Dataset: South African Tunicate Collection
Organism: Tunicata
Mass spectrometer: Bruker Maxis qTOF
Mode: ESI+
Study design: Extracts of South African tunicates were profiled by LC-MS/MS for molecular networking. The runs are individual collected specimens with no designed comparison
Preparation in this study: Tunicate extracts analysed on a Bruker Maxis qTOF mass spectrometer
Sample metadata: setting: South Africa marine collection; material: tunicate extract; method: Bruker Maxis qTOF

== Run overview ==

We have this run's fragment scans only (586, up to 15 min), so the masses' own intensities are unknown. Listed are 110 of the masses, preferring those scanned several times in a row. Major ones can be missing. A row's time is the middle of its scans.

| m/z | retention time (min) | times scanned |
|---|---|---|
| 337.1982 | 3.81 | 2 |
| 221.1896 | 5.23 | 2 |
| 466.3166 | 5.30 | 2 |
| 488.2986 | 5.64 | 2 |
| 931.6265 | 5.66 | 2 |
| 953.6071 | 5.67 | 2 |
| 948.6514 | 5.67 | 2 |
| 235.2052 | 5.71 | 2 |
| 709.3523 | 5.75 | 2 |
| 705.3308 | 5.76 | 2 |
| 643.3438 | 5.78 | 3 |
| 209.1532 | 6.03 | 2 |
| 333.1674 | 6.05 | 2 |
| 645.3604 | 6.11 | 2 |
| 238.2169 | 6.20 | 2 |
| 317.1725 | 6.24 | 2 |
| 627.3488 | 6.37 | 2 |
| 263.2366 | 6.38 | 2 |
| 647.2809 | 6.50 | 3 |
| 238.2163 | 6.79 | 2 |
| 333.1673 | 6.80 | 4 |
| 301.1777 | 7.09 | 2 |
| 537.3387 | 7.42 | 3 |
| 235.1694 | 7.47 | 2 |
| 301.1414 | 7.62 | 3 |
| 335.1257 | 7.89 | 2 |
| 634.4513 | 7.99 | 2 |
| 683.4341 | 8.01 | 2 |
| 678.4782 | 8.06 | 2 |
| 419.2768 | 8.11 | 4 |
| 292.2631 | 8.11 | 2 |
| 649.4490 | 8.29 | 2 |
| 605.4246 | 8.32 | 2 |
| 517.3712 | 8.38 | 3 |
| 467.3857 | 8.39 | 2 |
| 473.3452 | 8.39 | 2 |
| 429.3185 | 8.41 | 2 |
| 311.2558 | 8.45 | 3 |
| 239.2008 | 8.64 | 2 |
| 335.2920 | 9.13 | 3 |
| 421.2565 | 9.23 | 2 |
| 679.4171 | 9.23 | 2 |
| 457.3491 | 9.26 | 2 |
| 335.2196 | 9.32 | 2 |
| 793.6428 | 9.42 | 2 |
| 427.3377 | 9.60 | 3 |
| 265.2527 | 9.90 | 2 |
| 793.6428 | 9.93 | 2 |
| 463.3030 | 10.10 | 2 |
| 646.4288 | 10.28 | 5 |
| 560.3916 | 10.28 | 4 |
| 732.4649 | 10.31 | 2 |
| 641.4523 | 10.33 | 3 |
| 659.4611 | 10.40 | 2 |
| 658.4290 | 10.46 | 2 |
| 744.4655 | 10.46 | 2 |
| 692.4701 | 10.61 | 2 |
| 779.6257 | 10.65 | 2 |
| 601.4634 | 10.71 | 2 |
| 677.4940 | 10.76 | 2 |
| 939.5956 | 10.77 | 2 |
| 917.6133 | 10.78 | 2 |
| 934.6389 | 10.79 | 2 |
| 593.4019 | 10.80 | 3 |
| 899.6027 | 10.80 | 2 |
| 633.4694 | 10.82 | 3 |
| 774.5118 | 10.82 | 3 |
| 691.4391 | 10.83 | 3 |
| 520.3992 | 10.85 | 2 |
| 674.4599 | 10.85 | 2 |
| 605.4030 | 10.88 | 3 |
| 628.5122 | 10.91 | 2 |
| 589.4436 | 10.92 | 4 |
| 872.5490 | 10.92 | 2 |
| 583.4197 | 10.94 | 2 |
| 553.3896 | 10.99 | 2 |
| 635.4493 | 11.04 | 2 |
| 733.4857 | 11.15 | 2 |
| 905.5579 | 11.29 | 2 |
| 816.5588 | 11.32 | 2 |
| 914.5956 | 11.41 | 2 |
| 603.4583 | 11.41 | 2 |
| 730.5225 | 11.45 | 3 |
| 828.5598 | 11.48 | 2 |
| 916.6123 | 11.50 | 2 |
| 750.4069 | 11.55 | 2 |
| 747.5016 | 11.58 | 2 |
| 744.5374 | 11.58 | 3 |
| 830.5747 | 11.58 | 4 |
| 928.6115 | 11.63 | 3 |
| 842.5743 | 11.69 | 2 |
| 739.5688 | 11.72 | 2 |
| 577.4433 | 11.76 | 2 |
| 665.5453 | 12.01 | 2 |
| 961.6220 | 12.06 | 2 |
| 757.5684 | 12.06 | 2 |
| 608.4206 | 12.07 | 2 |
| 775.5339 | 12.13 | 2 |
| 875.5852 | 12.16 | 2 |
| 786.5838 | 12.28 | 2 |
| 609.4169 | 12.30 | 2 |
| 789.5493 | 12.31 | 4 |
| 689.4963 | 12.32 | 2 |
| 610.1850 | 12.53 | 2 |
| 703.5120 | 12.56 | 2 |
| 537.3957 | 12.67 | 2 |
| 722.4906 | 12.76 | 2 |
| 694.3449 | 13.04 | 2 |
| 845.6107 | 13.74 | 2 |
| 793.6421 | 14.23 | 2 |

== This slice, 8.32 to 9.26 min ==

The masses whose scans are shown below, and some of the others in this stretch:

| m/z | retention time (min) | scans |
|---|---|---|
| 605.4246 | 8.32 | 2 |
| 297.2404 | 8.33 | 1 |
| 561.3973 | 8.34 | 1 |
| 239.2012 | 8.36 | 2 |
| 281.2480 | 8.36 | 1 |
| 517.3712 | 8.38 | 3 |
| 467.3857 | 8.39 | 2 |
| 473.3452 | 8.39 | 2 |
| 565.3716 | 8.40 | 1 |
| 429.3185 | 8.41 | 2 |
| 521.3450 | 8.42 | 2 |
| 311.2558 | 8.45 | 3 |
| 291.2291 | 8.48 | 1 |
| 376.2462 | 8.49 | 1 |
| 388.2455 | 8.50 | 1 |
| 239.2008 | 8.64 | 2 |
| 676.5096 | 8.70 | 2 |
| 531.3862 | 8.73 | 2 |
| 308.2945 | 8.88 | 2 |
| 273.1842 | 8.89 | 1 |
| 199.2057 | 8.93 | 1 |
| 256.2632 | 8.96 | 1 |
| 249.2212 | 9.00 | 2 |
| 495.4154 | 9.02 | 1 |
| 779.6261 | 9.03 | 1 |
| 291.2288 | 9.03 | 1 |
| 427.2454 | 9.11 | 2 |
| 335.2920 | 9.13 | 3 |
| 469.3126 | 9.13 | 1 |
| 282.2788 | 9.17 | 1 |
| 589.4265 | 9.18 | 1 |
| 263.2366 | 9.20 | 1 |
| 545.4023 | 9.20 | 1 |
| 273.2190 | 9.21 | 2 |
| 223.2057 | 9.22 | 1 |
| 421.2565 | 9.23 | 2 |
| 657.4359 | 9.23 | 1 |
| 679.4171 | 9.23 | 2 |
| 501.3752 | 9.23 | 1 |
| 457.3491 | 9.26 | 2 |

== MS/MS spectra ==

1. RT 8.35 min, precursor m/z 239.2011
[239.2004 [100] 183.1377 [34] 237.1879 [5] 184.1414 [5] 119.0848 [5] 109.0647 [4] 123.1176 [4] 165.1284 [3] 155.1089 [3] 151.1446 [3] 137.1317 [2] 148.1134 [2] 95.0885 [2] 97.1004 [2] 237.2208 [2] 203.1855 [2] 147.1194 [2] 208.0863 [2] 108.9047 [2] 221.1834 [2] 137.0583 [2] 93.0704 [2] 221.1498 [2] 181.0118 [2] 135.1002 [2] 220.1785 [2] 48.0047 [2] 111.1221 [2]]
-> Composition C15H27O2+; not identified further. This scan alone may not settle the call. Confidence 0.97.
Assigned peaks:
93.0704 = C7H9+
97.1004 = C7H13+
109.0647 = C7H9O+
119.0848 = C9H11+
123.1176 = C9H15+
137.1317 = C10H17+
165.1284 = C11H17O+ loss of C4H10O
183.1377 = C11H19O2+ loss of C4H8
239.2004 = C15H27O2+ (precursor)

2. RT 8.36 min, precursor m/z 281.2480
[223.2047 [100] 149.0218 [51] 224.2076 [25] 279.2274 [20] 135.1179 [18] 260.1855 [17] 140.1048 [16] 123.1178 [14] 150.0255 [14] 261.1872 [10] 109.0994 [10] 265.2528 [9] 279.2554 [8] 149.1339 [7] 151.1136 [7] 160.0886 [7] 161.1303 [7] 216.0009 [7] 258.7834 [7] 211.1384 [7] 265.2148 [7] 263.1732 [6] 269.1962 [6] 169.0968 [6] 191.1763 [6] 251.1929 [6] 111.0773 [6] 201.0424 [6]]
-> Ion C18H33O2+, likely [M+H]+ of C18H32O2; structure open.

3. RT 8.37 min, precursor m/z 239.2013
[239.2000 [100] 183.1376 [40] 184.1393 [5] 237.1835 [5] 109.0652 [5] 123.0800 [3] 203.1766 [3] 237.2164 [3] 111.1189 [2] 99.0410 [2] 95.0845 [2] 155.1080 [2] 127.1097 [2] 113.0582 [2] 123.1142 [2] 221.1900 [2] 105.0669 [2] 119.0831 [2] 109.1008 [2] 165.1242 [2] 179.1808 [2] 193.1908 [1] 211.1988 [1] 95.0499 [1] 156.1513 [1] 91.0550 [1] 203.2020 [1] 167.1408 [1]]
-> Ion C15H27O2+, likely [M+H]+ of C15H26O2; structure open. Confidence 0.90.
Assigned peaks:
95.0845 = C7H11+
109.0652 = C7H9O+
109.1008 = C8H13+
123.0800 = C8H11O+
155.1080 = C9H15O2+ loss of C6H12
183.1376 = C11H19O2+ loss of C4H8
221.1900 = C15H25O+ loss of H2O
239.2000 = C15H27O2+ (precursor)
Candidates for C15H26O2 [M+H]+, with the chance of each:
2-hexyl-4-pentyl-2H-furan-5-one, CCCCCCC1C=C(CCCCC)C(=O)O1 (0.11)
4-hexyl-2-pentyl-2H-furan-5-one, CCCCCCC1=CC(CCCCC)OC1=O (0.04)
other (0.85)

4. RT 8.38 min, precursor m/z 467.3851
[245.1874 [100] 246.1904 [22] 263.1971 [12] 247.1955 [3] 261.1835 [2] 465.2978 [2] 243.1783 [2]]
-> Ion formula probably C30H52NaO2+. Confidence 0.85.
Assigned peaks:
245.1874 = C15H26NaO+
263.1971 = C15H28NaO2+

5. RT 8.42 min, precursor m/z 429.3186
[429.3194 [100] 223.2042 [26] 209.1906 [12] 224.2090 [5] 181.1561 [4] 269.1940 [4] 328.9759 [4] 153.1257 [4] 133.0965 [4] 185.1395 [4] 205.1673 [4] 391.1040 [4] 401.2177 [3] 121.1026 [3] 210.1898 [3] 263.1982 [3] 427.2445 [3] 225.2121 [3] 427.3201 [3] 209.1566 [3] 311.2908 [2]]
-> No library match. No formula scored well. Small ions: 133.0965 C5H13N2O2+, 121.1026 C9H13+.

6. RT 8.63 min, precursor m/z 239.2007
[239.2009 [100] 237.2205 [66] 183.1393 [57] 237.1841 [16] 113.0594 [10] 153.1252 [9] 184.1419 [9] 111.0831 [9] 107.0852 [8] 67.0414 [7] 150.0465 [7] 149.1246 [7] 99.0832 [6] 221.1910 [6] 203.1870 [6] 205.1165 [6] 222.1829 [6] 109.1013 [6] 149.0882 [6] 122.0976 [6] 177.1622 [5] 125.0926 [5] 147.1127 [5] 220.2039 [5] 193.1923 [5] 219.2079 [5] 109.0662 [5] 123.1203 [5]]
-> Composition C15H27O2+; not identified further.

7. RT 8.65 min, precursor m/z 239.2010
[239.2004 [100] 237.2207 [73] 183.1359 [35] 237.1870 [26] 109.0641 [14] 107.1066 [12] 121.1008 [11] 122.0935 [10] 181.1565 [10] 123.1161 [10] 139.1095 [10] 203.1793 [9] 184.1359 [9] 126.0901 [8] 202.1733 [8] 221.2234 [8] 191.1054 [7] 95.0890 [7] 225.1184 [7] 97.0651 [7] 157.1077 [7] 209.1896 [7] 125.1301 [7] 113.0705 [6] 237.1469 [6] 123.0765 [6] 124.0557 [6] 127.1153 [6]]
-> Ion formula probably C15H27O2+.

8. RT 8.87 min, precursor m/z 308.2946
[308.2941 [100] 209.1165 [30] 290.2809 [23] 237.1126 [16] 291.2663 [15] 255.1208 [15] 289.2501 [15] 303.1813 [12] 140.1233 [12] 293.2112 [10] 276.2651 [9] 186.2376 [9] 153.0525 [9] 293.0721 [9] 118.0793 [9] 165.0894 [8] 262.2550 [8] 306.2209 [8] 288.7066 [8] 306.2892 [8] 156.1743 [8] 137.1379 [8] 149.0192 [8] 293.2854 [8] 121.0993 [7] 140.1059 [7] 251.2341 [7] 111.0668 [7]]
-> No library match. No formula scored well. Neutral losses: C2H6O to 262.2550. Small ions: 156.1743 C10H22N+.

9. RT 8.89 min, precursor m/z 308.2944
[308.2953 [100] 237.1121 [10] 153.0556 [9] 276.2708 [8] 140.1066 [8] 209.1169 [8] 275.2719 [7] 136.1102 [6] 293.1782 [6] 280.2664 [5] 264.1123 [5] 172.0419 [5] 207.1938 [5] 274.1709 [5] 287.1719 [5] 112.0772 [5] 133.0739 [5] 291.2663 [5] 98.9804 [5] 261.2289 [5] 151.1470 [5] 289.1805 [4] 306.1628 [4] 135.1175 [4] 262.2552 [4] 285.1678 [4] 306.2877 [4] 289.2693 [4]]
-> Ion formula probably C20H38NO+.

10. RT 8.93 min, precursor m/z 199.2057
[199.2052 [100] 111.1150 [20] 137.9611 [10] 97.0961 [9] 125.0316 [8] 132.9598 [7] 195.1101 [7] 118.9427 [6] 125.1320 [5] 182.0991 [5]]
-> Ion formula probably C13H27O+.

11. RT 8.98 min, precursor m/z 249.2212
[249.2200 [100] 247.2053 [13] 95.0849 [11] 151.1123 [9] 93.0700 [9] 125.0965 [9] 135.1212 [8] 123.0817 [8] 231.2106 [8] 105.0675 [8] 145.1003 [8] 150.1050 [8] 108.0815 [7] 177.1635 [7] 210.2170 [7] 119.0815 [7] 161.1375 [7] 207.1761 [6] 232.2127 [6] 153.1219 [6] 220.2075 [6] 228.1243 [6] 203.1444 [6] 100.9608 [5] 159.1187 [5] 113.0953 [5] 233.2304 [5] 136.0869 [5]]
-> Composition C17H29O+; not identified further.

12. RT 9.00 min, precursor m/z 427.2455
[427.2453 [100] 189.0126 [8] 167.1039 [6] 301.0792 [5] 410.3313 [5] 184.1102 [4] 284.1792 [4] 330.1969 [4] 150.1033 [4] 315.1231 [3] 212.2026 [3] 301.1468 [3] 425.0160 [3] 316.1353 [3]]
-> Ion formula probably C24H36NaO5+. This scan alone may not settle the call.

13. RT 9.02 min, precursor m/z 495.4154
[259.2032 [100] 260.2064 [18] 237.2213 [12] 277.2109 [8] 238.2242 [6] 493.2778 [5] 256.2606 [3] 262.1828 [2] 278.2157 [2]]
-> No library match. Ranked ion formulas (unconfirmed): C29H55N2O4+, score 0.42.

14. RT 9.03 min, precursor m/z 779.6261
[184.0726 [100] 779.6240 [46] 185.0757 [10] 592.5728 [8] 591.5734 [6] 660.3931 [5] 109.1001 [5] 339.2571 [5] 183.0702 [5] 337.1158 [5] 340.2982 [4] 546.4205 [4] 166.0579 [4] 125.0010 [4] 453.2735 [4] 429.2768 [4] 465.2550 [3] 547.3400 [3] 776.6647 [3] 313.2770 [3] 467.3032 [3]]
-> Ion formula probably C42H88N2O8P+. This scan alone may not settle the call. Confidence 0.77.
Assigned peaks:
109.1001 = C8H13+
184.0726 = C5H15NO4P+
591.5734 = C39H75O3+
779.6240 = C42H88N2O8P+ (precursor)

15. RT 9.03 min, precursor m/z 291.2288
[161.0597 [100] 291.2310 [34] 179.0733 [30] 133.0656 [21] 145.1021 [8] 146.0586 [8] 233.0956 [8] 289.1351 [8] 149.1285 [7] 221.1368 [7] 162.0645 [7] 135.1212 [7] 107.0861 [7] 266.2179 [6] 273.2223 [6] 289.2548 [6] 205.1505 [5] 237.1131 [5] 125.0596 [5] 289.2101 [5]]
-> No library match. No formula scored well.

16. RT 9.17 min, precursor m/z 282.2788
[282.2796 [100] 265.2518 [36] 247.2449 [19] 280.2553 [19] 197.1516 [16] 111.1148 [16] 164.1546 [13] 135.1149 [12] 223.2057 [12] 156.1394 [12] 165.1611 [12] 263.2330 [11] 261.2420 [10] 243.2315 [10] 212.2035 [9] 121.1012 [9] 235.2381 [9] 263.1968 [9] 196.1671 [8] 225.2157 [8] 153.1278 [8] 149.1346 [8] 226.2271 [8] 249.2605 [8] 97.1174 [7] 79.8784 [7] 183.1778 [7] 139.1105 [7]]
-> Ion formula probably C18H36NO+.

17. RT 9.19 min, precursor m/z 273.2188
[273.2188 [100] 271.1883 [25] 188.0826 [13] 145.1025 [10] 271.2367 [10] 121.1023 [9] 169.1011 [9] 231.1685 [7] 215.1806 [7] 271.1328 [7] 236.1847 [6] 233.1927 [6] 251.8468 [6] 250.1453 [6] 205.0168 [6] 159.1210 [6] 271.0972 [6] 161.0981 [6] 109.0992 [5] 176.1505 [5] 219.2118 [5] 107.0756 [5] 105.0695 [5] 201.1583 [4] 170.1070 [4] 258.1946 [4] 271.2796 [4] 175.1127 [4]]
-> Ion formula probably C17H30NaO+. Another ion of the same compound would help confirm this.

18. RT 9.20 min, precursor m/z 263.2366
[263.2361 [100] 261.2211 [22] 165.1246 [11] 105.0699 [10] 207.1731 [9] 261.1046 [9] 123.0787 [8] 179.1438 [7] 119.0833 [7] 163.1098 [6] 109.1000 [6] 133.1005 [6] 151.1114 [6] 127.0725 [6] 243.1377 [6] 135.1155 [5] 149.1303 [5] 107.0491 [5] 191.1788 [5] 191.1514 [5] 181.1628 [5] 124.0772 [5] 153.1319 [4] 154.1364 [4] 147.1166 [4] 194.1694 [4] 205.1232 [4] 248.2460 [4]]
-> Composition C18H31O+; not identified further.

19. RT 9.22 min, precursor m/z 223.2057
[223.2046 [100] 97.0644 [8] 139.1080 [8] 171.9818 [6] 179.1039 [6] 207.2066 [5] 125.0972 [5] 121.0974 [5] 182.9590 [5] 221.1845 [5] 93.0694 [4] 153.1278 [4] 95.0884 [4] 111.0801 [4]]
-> Composition C15H27O+; not identified further.

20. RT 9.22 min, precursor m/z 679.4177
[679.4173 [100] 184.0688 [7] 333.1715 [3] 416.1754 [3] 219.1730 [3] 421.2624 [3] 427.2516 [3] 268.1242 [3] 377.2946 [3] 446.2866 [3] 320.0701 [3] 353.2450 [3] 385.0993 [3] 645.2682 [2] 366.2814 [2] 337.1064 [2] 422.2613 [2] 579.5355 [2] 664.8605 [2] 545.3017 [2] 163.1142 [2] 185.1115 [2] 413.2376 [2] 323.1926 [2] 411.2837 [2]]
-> Ion formula probably C39H60NaO8+. Another ion of the same compound would help confirm this.

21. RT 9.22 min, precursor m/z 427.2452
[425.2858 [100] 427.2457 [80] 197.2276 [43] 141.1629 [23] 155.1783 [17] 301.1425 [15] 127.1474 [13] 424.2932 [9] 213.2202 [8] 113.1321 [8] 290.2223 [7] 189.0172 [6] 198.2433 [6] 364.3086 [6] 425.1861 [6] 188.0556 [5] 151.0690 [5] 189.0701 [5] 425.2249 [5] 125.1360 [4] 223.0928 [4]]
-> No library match. No formula scored well. Small ions: 141.1629 C10H21+, 127.1474 C9H19+, 113.1321 C8H17+.

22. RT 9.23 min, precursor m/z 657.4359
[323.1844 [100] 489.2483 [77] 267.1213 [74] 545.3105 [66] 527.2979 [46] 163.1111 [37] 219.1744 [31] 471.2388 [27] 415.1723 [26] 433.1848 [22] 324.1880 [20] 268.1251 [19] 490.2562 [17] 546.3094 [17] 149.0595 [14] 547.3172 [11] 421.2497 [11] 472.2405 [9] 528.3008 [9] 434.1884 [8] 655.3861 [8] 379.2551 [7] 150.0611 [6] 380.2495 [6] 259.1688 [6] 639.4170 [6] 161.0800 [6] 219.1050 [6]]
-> Tentatively CC(C)(C)c1cc(CCC(=O)OCC(CO)(CO)COC(=O)CCc2cc(C(C)(C)C)c(O)c(C(C)(C)C)c2)cc(C(C)(C)C)c1O (C39H60O8, [M+H]+). Confidence 0.58.
Assigned peaks:
149.0595 = C9H9O2+
161.0800 = C7H13O4+
163.1111 = C11H15O+
219.1744 = C15H23O+
259.1688 = C17H23O2+
267.1213 = C14H19O5+
323.1844 = C18H27O5+
433.1848 = C23H29O8+
471.2388 = C27H35O7+
489.2483 = C27H37O8+
527.2979 = C31H43O7+
545.3105 = C31H45O8+
Candidates for C39H60O8 [M+H]+, with the chance of each:
CC(C)(C)c1cc(CCC(=O)OCC(CO)(CO)COC(=O)CCc2cc(C(C)(C)C)c(O)c(C(C)(C)C)c2)cc(C(C)(C)C)c1O (0.58)
CC(C)(C)c1cc(CCC(=O)OCC(C)(COC(=O)CCc2cc(C(C)(C)C)c(O)c(C(C)(C)C)c2)C(O)O)cc(C(C)(C)C)c1O (0.04)
other (0.38)

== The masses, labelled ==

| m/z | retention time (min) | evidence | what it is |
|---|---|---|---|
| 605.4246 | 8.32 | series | probably a PEG-type polymer or detergent, in a series 44.026 Da apart in neutral mass |
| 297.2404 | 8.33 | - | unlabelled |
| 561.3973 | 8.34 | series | probably a PEG-type polymer or detergent, in a series 44.026 Da apart in neutral mass |
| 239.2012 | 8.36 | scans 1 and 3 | probably C15H26O2 [M+H]+ |
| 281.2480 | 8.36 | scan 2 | probably C18H32O2 [M+H]+ |
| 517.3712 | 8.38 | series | probably a PEG-type polymer or detergent, in a series 44.026 Da apart in neutral mass |
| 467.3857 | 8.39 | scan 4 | tentatively C30H52NaO2+ |
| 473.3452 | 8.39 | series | probably a PEG-type polymer or detergent, in a series 44.026 Da apart in neutral mass |
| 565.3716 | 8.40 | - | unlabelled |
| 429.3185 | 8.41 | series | probably a PEG-type polymer or detergent, in a series 44.026 Da apart in neutral mass |
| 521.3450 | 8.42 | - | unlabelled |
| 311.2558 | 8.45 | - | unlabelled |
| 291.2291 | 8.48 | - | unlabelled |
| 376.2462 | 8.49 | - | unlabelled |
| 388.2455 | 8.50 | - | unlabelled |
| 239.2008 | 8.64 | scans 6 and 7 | probably C15H27O2+ |
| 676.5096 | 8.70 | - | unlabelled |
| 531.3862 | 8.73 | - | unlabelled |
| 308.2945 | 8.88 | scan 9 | tentatively C20H38NO+ |
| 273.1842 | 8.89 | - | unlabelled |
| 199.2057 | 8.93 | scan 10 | tentatively C13H27O+ |
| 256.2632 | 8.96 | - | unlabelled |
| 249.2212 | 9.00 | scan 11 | probably C17H29O+ |
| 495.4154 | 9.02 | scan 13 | unlabelled |
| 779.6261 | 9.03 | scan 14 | tentatively C42H88N2O8P+ |
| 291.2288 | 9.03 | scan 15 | unlabelled |
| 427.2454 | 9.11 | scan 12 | tentatively C24H36NaO5+ |
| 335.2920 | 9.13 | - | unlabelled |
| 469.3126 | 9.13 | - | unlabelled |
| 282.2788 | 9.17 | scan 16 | tentatively C18H36NO+ |
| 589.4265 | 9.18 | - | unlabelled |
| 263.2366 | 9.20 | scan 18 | probably C18H31O+ |
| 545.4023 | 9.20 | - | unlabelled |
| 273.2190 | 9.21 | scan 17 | tentatively C17H30NaO+ |
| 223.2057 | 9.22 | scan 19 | probably C15H27O+ |
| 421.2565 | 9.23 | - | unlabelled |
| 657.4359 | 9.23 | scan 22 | tentatively CC(C)(C)c1cc(CCC(=O)OCC(CO)(CO)COC(=O)CCc2cc(C(C)(C)C)c(O)c(C(C)(C)C)c2)cc(C(C)(C)C)c1O, C39H60O8 [M+H]+, usually a lab contaminant |
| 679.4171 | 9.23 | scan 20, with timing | probably [M+Na]+ of the molecule that gives 657.4359 (C39H60O8), usually a lab contaminant |
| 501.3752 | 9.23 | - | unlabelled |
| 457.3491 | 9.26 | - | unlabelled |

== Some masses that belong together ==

- At 9.23 min, 2 masses probably come from one molecule, tentatively CC(C)(C)c1cc(CCC(=O)OCC(CO)(CO)COC(=O)CCc2cc(C(C)(C)C)c(O)c(C(C)(C)C)c2)cc(C(C)(C)C)c1O (C39H60O8), usually a lab contaminant: 657.4359 [M+H]+ and 679.4171 [M+Na]+.